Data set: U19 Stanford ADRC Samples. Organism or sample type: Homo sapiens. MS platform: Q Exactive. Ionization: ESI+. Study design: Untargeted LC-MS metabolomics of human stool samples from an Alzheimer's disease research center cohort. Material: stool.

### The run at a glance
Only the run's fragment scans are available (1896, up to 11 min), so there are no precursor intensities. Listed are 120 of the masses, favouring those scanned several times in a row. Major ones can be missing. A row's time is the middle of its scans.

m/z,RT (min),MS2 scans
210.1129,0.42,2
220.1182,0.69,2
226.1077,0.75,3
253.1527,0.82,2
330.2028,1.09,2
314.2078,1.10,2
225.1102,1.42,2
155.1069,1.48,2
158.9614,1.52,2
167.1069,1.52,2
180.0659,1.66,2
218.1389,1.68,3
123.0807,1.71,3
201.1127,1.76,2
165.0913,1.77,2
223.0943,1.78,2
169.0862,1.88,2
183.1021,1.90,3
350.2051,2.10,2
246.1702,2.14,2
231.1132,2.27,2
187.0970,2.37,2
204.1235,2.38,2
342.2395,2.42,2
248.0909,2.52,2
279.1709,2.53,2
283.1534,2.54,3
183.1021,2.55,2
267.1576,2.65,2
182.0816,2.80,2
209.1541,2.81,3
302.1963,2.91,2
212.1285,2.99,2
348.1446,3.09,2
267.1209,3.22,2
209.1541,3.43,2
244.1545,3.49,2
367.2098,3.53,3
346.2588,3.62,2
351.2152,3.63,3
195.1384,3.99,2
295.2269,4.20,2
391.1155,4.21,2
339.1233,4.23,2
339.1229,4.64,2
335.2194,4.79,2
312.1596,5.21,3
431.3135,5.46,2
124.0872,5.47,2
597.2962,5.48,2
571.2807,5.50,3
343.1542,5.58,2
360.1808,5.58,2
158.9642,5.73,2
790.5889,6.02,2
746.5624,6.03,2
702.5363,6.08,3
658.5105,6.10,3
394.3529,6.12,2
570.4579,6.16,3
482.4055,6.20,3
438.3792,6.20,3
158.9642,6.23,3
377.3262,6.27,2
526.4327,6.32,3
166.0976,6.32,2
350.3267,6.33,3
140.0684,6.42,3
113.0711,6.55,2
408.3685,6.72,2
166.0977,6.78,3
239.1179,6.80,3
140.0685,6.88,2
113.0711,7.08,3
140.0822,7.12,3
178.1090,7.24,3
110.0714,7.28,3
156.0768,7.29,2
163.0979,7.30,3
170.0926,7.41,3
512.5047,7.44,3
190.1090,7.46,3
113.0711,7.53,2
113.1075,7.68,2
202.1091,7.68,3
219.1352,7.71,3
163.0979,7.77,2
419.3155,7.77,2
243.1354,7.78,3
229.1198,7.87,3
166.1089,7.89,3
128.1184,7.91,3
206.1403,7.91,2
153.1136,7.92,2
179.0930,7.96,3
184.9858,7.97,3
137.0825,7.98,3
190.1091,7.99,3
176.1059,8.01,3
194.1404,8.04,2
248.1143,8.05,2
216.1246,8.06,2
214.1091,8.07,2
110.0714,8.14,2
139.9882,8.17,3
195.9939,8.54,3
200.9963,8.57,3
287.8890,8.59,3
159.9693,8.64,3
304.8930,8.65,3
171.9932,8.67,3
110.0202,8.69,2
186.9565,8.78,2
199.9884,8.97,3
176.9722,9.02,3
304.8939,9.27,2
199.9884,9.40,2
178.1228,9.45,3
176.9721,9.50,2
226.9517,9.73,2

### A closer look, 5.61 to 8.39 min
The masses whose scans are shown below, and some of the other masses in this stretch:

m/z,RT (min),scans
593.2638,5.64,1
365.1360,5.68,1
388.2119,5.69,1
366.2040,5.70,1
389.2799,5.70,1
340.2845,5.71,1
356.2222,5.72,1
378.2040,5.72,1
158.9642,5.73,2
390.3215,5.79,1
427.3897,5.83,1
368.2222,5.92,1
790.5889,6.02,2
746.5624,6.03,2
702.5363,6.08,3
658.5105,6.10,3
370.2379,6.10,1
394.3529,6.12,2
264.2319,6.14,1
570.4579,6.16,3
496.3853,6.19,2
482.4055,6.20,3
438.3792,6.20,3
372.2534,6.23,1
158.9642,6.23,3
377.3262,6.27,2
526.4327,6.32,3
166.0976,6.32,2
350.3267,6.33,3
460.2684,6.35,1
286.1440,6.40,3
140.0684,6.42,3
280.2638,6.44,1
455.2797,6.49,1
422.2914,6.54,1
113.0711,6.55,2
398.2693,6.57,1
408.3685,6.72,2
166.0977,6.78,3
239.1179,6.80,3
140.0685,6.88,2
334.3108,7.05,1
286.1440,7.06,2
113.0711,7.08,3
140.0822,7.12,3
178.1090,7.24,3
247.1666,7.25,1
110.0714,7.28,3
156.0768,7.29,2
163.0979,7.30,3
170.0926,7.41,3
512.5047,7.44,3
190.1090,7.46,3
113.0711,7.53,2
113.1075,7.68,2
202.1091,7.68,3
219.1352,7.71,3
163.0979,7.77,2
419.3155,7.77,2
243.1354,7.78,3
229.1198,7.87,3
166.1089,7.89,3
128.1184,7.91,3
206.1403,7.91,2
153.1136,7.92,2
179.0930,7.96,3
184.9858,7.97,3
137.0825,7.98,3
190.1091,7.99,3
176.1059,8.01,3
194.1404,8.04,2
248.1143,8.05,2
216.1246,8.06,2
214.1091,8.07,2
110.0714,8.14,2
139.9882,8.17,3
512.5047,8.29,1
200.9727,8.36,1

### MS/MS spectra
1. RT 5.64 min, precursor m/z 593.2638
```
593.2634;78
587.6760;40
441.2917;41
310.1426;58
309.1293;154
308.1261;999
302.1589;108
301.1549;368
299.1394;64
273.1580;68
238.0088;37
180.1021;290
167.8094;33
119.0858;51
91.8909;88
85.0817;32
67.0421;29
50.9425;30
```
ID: Ion formula probably C34H38N2NaO6+. (p = 0.54).
Annotated peaks: 119.0858: C9H11+; 180.1021: C10H14NO2+; 273.1580: C14H22N2NaO2+; 299.1394: C17H19N2O3+; 301.1549: C17H21N2O3+; 308.1261: C17H19NNaO3+; 310.1426: C17H21NNaO3+; 441.2917: C30H37N2O+; 593.2634: C34H38N2NaO6+ (precursor)

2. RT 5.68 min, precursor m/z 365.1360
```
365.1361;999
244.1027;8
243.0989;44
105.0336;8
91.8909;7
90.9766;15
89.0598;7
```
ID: Composition C20H22NaO5+; not identified further. (p = 0.90).
Chance of each structure for C20H22O5 [M+Na]+: 3-(3-benzoyloxypropoxy)propyl benzoate, O=C(OCCCOCCCOC(=O)c1ccccc1)c1ccccc1, p=14%; none of these, p=86%
Annotated peaks: 105.0336: C7H5O+; 243.0989: C13H16NaO3+; 365.1361: C20H22NaO5+ (precursor)

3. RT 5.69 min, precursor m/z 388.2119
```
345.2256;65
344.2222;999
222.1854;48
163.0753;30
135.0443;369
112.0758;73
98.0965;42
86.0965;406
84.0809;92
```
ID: C22H30NO5+; most likely C22H29NO5 as [M+H]+. No structure assigned. (p = 0.92). Class: Benzodioxoles.
Annotated peaks: 84.0809: C5H10N+; 86.0965: C5H12N+; 98.0965: C6H12N+; 112.0758: C6H10NO+; 135.0443: C8H7O2+; 222.1854: C14H24NO+; 344.2222: C21H30NO3+ (CO2 lost)

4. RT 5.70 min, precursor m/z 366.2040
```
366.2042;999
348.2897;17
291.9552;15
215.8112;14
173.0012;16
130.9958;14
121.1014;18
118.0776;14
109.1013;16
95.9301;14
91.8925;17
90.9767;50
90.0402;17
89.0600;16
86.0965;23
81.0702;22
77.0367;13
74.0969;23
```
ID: Composition C21H29NNaO3+; not identified further. Another ion of the same compound would help confirm this.

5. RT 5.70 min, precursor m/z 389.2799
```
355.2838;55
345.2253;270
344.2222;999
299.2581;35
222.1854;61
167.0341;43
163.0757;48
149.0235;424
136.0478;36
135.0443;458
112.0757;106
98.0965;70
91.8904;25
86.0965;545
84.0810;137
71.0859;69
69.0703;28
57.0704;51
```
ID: C23H37N2O3+; most likely C23H33NO3 as [M+NH4]+. No structure assigned. (p = 0.95). Class: Benzodioxoles.
Chance of each structure for C23H33NO3 [M+NH4]+: 11-(1,3-benzodioxol-5-yl)-1-piperidin-1-ylundec-10-en-1-one, O=C(CCCCCCCCC=Cc1ccc2c(c1)OCO2)N1CCCCC1 (in silico), p=21%; none of these, p=79%
Annotated peaks: 57.0704: C4H9+; 71.0859: C5H11+; 84.0810: C5H10N+; 86.0965: C5H12N+; 98.0965: C6H12N+; 112.0757: C6H10NO+; 135.0443: C8H7O2+; 149.0235: C8H5O3+; 163.0757: C10H11O2+; 222.1854: C14H24NO+; 344.2222: C21H30NO3+ (C2H7N lost)

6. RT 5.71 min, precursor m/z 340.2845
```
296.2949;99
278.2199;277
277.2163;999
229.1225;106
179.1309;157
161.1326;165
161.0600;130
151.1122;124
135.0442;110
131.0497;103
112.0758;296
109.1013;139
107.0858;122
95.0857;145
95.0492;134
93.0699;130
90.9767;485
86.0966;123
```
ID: Composition C20H38NO3+; not identified further. (p = 1.00).
Annotated peaks: 93.0699: C7H9+; 95.0492: C6H7O+; 95.0857: C7H11+; 107.0858: C8H11+; 109.1013: C8H13+; 131.0497: C9H7O+; 135.0442: C8H7O2+; 151.1122: C10H15O+; 161.1326: C12H17+; 179.1309: C11H17NO+•; 277.2163: C18H29O2+; 296.2949: C19H38NO+ (CO2 lost)

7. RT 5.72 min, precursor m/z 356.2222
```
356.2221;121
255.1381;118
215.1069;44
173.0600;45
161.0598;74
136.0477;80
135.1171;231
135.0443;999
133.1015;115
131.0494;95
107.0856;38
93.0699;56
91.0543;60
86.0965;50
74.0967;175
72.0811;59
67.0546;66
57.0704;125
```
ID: Composition C22H30NO3+; not identified further. (p = 1.00). Class: Benzodioxoles.
Annotated peaks: 57.0704: C4H9+; 67.0546: C5H7+; 72.0811: C4H10N+; 74.0967: C4H12N+; 86.0965: C5H12N+; 91.0543: C7H7+; 93.0699: C7H9+; 131.0494: C9H7O+; 133.1015: C10H13+; 135.0443: C8H7O2+; 135.1171: C10H15+; 161.0598: C10H9O2+; 173.0600: C11H9O2+; 215.1069: C14H15O2+; 255.1381: C17H19O2+; 356.2221: C22H30NO3+ (precursor)

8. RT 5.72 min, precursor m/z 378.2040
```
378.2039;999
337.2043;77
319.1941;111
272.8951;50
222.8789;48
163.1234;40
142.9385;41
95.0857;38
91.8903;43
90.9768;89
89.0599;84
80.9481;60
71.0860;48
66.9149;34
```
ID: Composition C22H29NNaO3+; not identified further. Another ion of the same compound would help confirm this.

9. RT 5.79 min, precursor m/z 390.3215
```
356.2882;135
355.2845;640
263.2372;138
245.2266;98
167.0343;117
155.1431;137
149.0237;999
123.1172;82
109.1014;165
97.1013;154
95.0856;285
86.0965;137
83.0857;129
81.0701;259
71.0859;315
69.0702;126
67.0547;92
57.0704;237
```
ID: C21H44NO5+; most likely C21H40O5 as [M+NH4]+. No structure assigned. (p = 0.97).
Annotated peaks: 57.0704: C4H9+; 67.0547: C5H7+; 69.0702: C5H9+; 71.0859: C5H11+; 81.0701: C6H9+; 83.0857: C6H11+; 95.0856: C7H11+; 97.1013: C7H13+; 109.1014: C8H13+; 123.1172: C9H15+; 155.1431: C10H19O+; 245.2266: C18H29+; 263.2372: C18H31O+; 355.2845: C21H39O4+ (H2O + NH3 lost)

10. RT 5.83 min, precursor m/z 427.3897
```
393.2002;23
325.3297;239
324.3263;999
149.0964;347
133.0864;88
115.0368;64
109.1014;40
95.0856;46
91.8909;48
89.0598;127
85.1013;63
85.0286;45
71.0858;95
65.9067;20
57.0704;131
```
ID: Composition C25H51N2O3+; not identified further. (p = 1.00). Class: Carboxylic acids and derivatives.
Chance of each structure for C25H50N2O3 [M+H]+: carboxymethyl-dimethyl-[3-(octadecanoylamino)propyl]azanium, CCCCCCCCCCCCCCCCCC(=O)NCCC[N+](C)(C)CC(=O)[O-], p=43%; none of these, p=57%
Annotated peaks: 57.0704: C4H9+; 71.0858: C5H11+; 85.0286: C4H5O2+; 85.1013: C6H13+; 95.0856: C7H11+; 149.0964: C10H13O+; 324.3263: C21H42NO+

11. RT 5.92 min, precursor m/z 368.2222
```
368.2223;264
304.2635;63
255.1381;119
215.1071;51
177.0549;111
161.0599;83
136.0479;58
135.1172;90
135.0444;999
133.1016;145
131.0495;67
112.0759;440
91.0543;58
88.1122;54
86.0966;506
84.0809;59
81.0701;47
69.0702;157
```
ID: Level 3: related to the [M+H]+ ion of Pipernonaline, O=C(C=CCCCCC=Cc1ccc2c(c1)OCO2)N1CCCCC1, with +C2H2 (+26.0157 Da). Ion C23H30NO3+, neutral C23H29NO3. The link is tentative.
Annotated peaks: 69.0702: C5H9+; 81.0701: C6H9+; 84.0809: C5H10N+; 86.0966: C5H12N+; 91.0543: C7H7+; 112.0759: C6H10NO+; 131.0495: C9H7O+; 133.1016: C10H13+; 135.0444: C8H7O2+; 161.0599: C10H9O2+; 215.1071: C14H15O2+; 255.1381: C17H19O2+; 368.2223: C23H30NO3+ (precursor)

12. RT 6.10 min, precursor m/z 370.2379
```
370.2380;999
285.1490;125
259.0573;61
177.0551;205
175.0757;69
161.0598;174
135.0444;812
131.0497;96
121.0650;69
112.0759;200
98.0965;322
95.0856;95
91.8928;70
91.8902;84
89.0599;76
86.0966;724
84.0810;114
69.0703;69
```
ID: C23H32NO3+; most likely C23H31NO3 as [M+H]+. No structure assigned. (p = 0.94). Class: Benzodioxoles.
Chance of each structure for C23H31NO3 [M+H]+: O=C(C=CCCCCCCC=Cc1ccc2c(c1)OCO2)N1CCCCC1, p=47%; none of these, p=53%
Annotated peaks: 69.0703: C5H9+; 84.0810: C5H10N+; 86.0966: C5H12N+; 95.0856: C7H11+; 98.0965: C6H12N+; 112.0759: C6H10NO+; 121.0650: C8H9O+; 131.0497: C9H7O+; 135.0444: C8H7O2+; 161.0598: C10H9O2+; 175.0757: C11H11O2+; 177.0551: C10H9O3+; 285.1490: C18H21O3+ (C5H11N lost); 370.2380: C23H32NO3+ (precursor)

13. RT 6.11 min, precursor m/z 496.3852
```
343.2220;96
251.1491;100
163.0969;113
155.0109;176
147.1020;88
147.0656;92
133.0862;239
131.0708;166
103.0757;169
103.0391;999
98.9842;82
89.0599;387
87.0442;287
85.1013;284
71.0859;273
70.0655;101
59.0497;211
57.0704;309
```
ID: C25H54NO8+; most likely C25H50O8 as [M+NH4]+. No structure assigned. (p = 0.92). Class: Carboxylic acids and derivatives.
Chance of each structure for C25H50O8 [M+NH4]+: CCCCCCCCCCCCCOCCOCCOCCOCCOCCOCC(=O)O, p=9%; CCCCCCCCCCCCCOC(=O)COCCOCCOCCOCCOCCO (in silico), p=3%; none of these, p=88%
Annotated peaks: 57.0704: C4H9+; 59.0497: C3H7O+; 71.0859: C5H11+; 85.1013: C6H13+; 87.0442: C4H7O2+; 89.0599: C4H9O2+; 103.0391: C4H7O3+; 103.0757: C5H11O2+; 131.0708: C6H11O3+; 133.0862: C6H13O3+; 147.0656: C6H11O4+; 147.1020: C7H15O3+; 163.0969: C7H15O4+; 251.1491: C11H23O6+

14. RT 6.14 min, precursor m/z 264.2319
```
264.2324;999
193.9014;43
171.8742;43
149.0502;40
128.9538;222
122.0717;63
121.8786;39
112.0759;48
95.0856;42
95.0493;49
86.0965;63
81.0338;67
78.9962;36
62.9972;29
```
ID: Small ions: 112.0759 C6H10NO+, 95.0856 C7H11+, 95.0493 C6H7O+, 86.0965 C5H12N+, 81.0338 C5H5O+.

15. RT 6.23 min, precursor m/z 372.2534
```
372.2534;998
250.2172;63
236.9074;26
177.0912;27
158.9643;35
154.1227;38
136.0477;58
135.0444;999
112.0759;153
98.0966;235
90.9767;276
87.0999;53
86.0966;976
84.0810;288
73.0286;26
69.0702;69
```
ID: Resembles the [M+H]+ spectrum of Piperolein B (O=C(CCCCCCC=Cc1ccc2c(c1)OCO2)N1CCCCC1, m/z 344.2220); the precursor differs by +C2H4. That gives C23H33NO3 ([M+H]+). The link is tentative.
Annotated peaks: 69.0702: C5H9+; 84.0810: C5H10N+; 86.0966: C5H12N+; 98.0966: C6H12N+; 112.0759: C6H10NO+; 135.0444: C8H7O2+; 154.1227: C9H16NO+; 177.0912: C11H13O2+; 250.2172: C16H28NO+; 372.2534: C23H34NO3+ (precursor)

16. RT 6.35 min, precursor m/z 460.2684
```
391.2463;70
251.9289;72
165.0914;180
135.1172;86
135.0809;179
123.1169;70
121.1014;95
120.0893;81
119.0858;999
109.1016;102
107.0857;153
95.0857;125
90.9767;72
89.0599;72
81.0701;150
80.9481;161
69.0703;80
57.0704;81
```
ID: Ion formula probably C26H38NO6+. This scan alone may not settle the call. (p = 0.69).
Annotated peaks: 57.0704: C4H9+; 69.0703: C5H9+; 81.0701: C6H9+; 95.0857: C7H11+; 107.0857: C8H11+; 109.1016: C8H13+; 119.0858: C9H11+; 121.1014: C9H13+; 123.1169: C9H15+; 135.0809: C9H11O+; 135.1172: C10H15+; 165.0914: C10H13O2+

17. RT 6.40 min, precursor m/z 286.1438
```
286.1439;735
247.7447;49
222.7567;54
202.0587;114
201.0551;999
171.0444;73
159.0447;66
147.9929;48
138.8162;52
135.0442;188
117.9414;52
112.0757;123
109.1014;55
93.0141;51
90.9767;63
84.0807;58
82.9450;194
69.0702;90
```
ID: Likely Piperine, O=C(C=CC=Cc1ccc2c(c1)OCO2)N1CCCCC1 (C17H19NO3, [M+H]+). (p = 0.87). Class: Benzodioxoles.
Chance of each structure for C17H19NO3 [M+H]+: Piperine, O=C(C=CC=Cc1ccc2c(c1)OCO2)N1CCCCC1, p=87%; none of these, p=13%
Annotated peaks: 69.0702: C5H9+; 84.0807: C5H10N+ tetrahydropyridinium (piperidine type); 109.1014: C8H13+; 112.0757: C6H10NO+ from *C(=O)N1CCCCC1; 135.0442: C8H7O2+; 159.0447: C10H7O2+; 171.0444: C11H7O2+; 201.0551: C12H9O3+ from *C(=O)C=CC=Cc1ccc2c(c1)OCO2; 286.1439: C17H20NO3+ (precursor)

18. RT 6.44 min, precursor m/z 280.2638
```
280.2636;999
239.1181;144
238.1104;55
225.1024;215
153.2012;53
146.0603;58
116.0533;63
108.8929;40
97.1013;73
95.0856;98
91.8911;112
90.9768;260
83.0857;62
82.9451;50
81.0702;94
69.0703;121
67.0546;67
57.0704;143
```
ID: Ion formula probably C18H34NO+. The call may need more than this one scan.

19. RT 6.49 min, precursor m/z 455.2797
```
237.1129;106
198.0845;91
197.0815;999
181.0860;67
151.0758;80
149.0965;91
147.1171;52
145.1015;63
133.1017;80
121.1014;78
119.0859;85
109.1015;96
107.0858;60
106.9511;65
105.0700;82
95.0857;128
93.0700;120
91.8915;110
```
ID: Ion formula probably C28H39O5+. The call may need more than this one scan. (p = 0.52).
Annotated peaks: 93.0700: C7H9+; 95.0857: C7H11+; 105.0700: C8H9+; 107.0858: C8H11+; 109.1015: C8H13+; 119.0859: C9H11+; 121.1014: C9H13+; 133.1017: C10H13+; 145.1015: C11H13+; 147.1171: C11H15+; 149.0965: C10H13O+; 151.0758: C9H11O2+; 181.0860: C10H13O3+; 197.0815: C10H13O4+; 237.1129: C13H17O4+

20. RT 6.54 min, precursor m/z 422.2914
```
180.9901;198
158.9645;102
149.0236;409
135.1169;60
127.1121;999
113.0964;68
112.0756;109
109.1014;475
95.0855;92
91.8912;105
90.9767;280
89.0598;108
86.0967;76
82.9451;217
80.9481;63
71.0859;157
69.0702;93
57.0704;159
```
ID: Composition C24H40NO5+; not identified further. (p = 0.94).
Chance of each structure for C24H36O5 [M+NH4]+: CCCCC(CC)COC(=O)c1ccccc1C(=O)OCC(CC)CCC(C)=O (in silico), p=11%; none of these, p=89%
Annotated peaks: 57.0704: C4H9+; 69.0702: C5H9+; 71.0859: C5H11+; 95.0855: C7H11+; 109.1014: C8H13+; 113.0964: C7H13O+; 127.1121: C8H15O+; 135.1169: C10H15+; 149.0236: C8H5O3+

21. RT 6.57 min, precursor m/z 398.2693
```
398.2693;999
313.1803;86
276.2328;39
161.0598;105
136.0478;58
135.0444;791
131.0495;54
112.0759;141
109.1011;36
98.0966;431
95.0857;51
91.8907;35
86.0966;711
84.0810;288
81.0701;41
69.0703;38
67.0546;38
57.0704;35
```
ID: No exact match. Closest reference: Piperolein B, O=C(CCCCCCC=Cc1ccc2c(c1)OCO2)N1CCCCC1 ([M+H]+ 344.2220), shifted by +54.0470 (+C4H6). Formula C25H35NO3, [M+H]+. The formula is firmer than the structure.
Annotated peaks: 67.0546: C5H7+; 69.0703: C5H9+; 84.0810: C5H10N+; 86.0966: C5H12N+; 95.0857: C7H11+; 98.0966: C6H12N+; 112.0759: C6H10NO+; 131.0495: C9H7O+; 135.0444: C8H7O2+; 161.0598: C10H9O2+; 276.2328: C18H30NO+; 313.1803: C20H25O3+ (C5H11N lost); 398.2693: C25H36NO3+ (precursor)

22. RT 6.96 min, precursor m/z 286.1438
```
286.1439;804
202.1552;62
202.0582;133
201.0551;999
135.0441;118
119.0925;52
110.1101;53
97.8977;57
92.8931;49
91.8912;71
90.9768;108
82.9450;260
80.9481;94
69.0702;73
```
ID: Composition C17H20NO3+; not identified further. (p = 0.95). Class: Benzodioxoles. This scan alone may not settle the call.
Annotated peaks: 69.0702: C5H9+; 135.0441: C8H7O2+; 201.0551: C12H9O3+ (C5H11N lost); 286.1439: C17H20NO3+ (precursor)

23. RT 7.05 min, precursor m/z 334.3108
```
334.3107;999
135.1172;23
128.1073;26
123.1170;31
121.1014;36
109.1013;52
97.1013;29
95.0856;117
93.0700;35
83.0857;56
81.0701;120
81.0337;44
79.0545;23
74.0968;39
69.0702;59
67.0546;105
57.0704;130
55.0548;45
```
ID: Composition C22H40NO+; not identified further. (p = 1.00). Class: Fatty Acyls.
Annotated peaks: 55.0548: C4H7+; 57.0704: C4H9+; 67.0546: C5H7+; 69.0702: C5H9+; 74.0968: C4H12N+; 79.0545: C6H7+; 81.0337: C5H5O+; 81.0701: C6H9+; 83.0857: C6H11+; 93.0700: C7H9+; 95.0856: C7H11+; 97.1013: C7H13+; 109.1013: C8H13+; 121.1014: C9H13+; 123.1170: C9H15+; 128.1073: C7H14NO+; 135.1172: C10H15+; 334.3107: C22H40NO+ (precursor)

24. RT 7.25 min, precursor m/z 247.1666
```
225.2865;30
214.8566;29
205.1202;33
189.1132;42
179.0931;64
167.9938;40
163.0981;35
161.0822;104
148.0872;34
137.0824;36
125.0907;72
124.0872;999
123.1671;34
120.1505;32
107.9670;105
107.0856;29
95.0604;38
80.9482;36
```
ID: Composition C12H19N6+; not identified further. (p = 0.92).
Annotated peaks: 124.0872: C6H10N3+; 161.0822: C8H9N4+ (C4H10N2 lost); 189.1132: C10H13N4+ (C2H6N2 lost)

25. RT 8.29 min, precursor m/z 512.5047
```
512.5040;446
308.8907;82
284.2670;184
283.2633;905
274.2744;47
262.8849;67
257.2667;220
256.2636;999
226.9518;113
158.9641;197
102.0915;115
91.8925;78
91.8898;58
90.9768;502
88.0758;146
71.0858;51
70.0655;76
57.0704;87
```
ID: Composition C32H66NO3+; not identified further. (p = 0.93).
Annotated peaks: 57.0704: C4H9+; 70.0655: C4H8N+; 71.0858: C5H11+; 88.0758: C4H10NO+; 102.0915: C5H12NO+; 256.2636: C16H34NO+; 274.2744: C16H36NO2+; 283.2633: C18H35O2+; 512.5040: C32H66NO3+ (precursor)

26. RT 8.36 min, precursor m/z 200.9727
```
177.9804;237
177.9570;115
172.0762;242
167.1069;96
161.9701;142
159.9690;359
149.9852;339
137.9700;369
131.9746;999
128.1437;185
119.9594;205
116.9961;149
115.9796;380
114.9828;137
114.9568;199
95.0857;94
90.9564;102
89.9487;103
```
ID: Likely inorganic or metal-containing ion. (p = 0.65)

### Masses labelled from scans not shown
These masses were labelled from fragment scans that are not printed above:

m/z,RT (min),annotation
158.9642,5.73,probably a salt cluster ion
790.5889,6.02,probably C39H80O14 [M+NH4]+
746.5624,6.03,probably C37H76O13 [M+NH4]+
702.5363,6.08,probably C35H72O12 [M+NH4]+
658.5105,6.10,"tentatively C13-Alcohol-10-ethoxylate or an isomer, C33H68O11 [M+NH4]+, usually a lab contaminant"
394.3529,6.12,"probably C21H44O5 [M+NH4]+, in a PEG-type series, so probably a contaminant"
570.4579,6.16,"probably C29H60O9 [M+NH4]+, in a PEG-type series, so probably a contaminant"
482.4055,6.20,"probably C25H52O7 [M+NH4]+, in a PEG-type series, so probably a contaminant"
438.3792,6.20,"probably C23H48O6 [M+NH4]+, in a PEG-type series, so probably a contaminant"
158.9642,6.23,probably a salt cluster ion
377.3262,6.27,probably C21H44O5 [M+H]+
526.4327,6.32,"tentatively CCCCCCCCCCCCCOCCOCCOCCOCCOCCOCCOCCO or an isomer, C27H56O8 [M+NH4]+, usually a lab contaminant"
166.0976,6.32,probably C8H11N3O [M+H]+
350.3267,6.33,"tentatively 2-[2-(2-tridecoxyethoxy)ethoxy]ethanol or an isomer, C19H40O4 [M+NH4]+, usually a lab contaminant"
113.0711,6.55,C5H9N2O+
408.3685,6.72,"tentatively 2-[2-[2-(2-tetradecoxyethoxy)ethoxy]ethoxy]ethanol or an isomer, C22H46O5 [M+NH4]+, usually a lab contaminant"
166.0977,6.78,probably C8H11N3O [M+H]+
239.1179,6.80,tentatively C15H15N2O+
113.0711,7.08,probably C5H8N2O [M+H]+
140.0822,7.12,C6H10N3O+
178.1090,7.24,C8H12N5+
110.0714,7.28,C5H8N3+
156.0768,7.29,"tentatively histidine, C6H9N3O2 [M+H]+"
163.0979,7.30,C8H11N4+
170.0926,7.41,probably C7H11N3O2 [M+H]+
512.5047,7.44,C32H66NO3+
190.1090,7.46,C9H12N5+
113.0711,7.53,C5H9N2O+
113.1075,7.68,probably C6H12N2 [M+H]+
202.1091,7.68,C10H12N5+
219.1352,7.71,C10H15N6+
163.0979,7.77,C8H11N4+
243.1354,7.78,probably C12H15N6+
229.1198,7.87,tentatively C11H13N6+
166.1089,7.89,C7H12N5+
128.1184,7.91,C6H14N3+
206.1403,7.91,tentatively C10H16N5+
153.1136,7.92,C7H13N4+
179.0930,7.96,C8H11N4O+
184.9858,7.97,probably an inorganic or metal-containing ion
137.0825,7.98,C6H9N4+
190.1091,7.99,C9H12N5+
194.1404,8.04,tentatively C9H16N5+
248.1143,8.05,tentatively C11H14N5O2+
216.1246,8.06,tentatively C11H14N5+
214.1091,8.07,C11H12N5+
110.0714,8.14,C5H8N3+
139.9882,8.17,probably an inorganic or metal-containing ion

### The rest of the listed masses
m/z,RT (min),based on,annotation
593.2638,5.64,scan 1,tentatively C34H38N2NaO6+
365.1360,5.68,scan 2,C20H22NaO5+
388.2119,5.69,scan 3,probably C22H29NO5 [M+H]+
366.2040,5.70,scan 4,probably C21H29NNaO3+
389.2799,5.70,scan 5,probably C23H33NO3 [M+NH4]+
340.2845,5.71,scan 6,C20H38NO3+
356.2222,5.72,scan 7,C22H30NO3+
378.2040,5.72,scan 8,probably C22H29NNaO3+
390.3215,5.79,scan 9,probably C21H40O5 [M+NH4]+
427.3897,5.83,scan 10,C25H51N2O3+
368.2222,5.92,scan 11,probably C23H29NO3 [M+H]+
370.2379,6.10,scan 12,probably C23H31NO3 [M+H]+
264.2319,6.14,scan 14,not assigned
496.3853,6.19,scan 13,"probably C25H50O8 [M+NH4]+, in a PEG-type series, so probably a contaminant"
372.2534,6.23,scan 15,probably C23H33NO3 [M+H]+
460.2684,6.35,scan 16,tentatively C26H38NO6+
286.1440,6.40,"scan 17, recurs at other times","likely Piperine, C17H19NO3 [M+H]+ (perhaps background, or a peak's tail)"
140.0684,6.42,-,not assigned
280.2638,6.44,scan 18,tentatively C18H34NO+
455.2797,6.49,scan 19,tentatively C28H39O5+
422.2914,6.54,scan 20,C24H40NO5+
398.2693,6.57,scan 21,probably C25H35NO3 [M+H]+
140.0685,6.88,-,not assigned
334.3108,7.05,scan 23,C22H40NO+
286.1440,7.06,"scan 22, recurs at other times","probably C17H20NO3+ (perhaps background, or a peak's tail)"
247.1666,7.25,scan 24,C12H19N6+
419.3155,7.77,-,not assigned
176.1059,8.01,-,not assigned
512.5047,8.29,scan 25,C32H66NO3+
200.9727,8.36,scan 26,probably an inorganic or metal-containing ion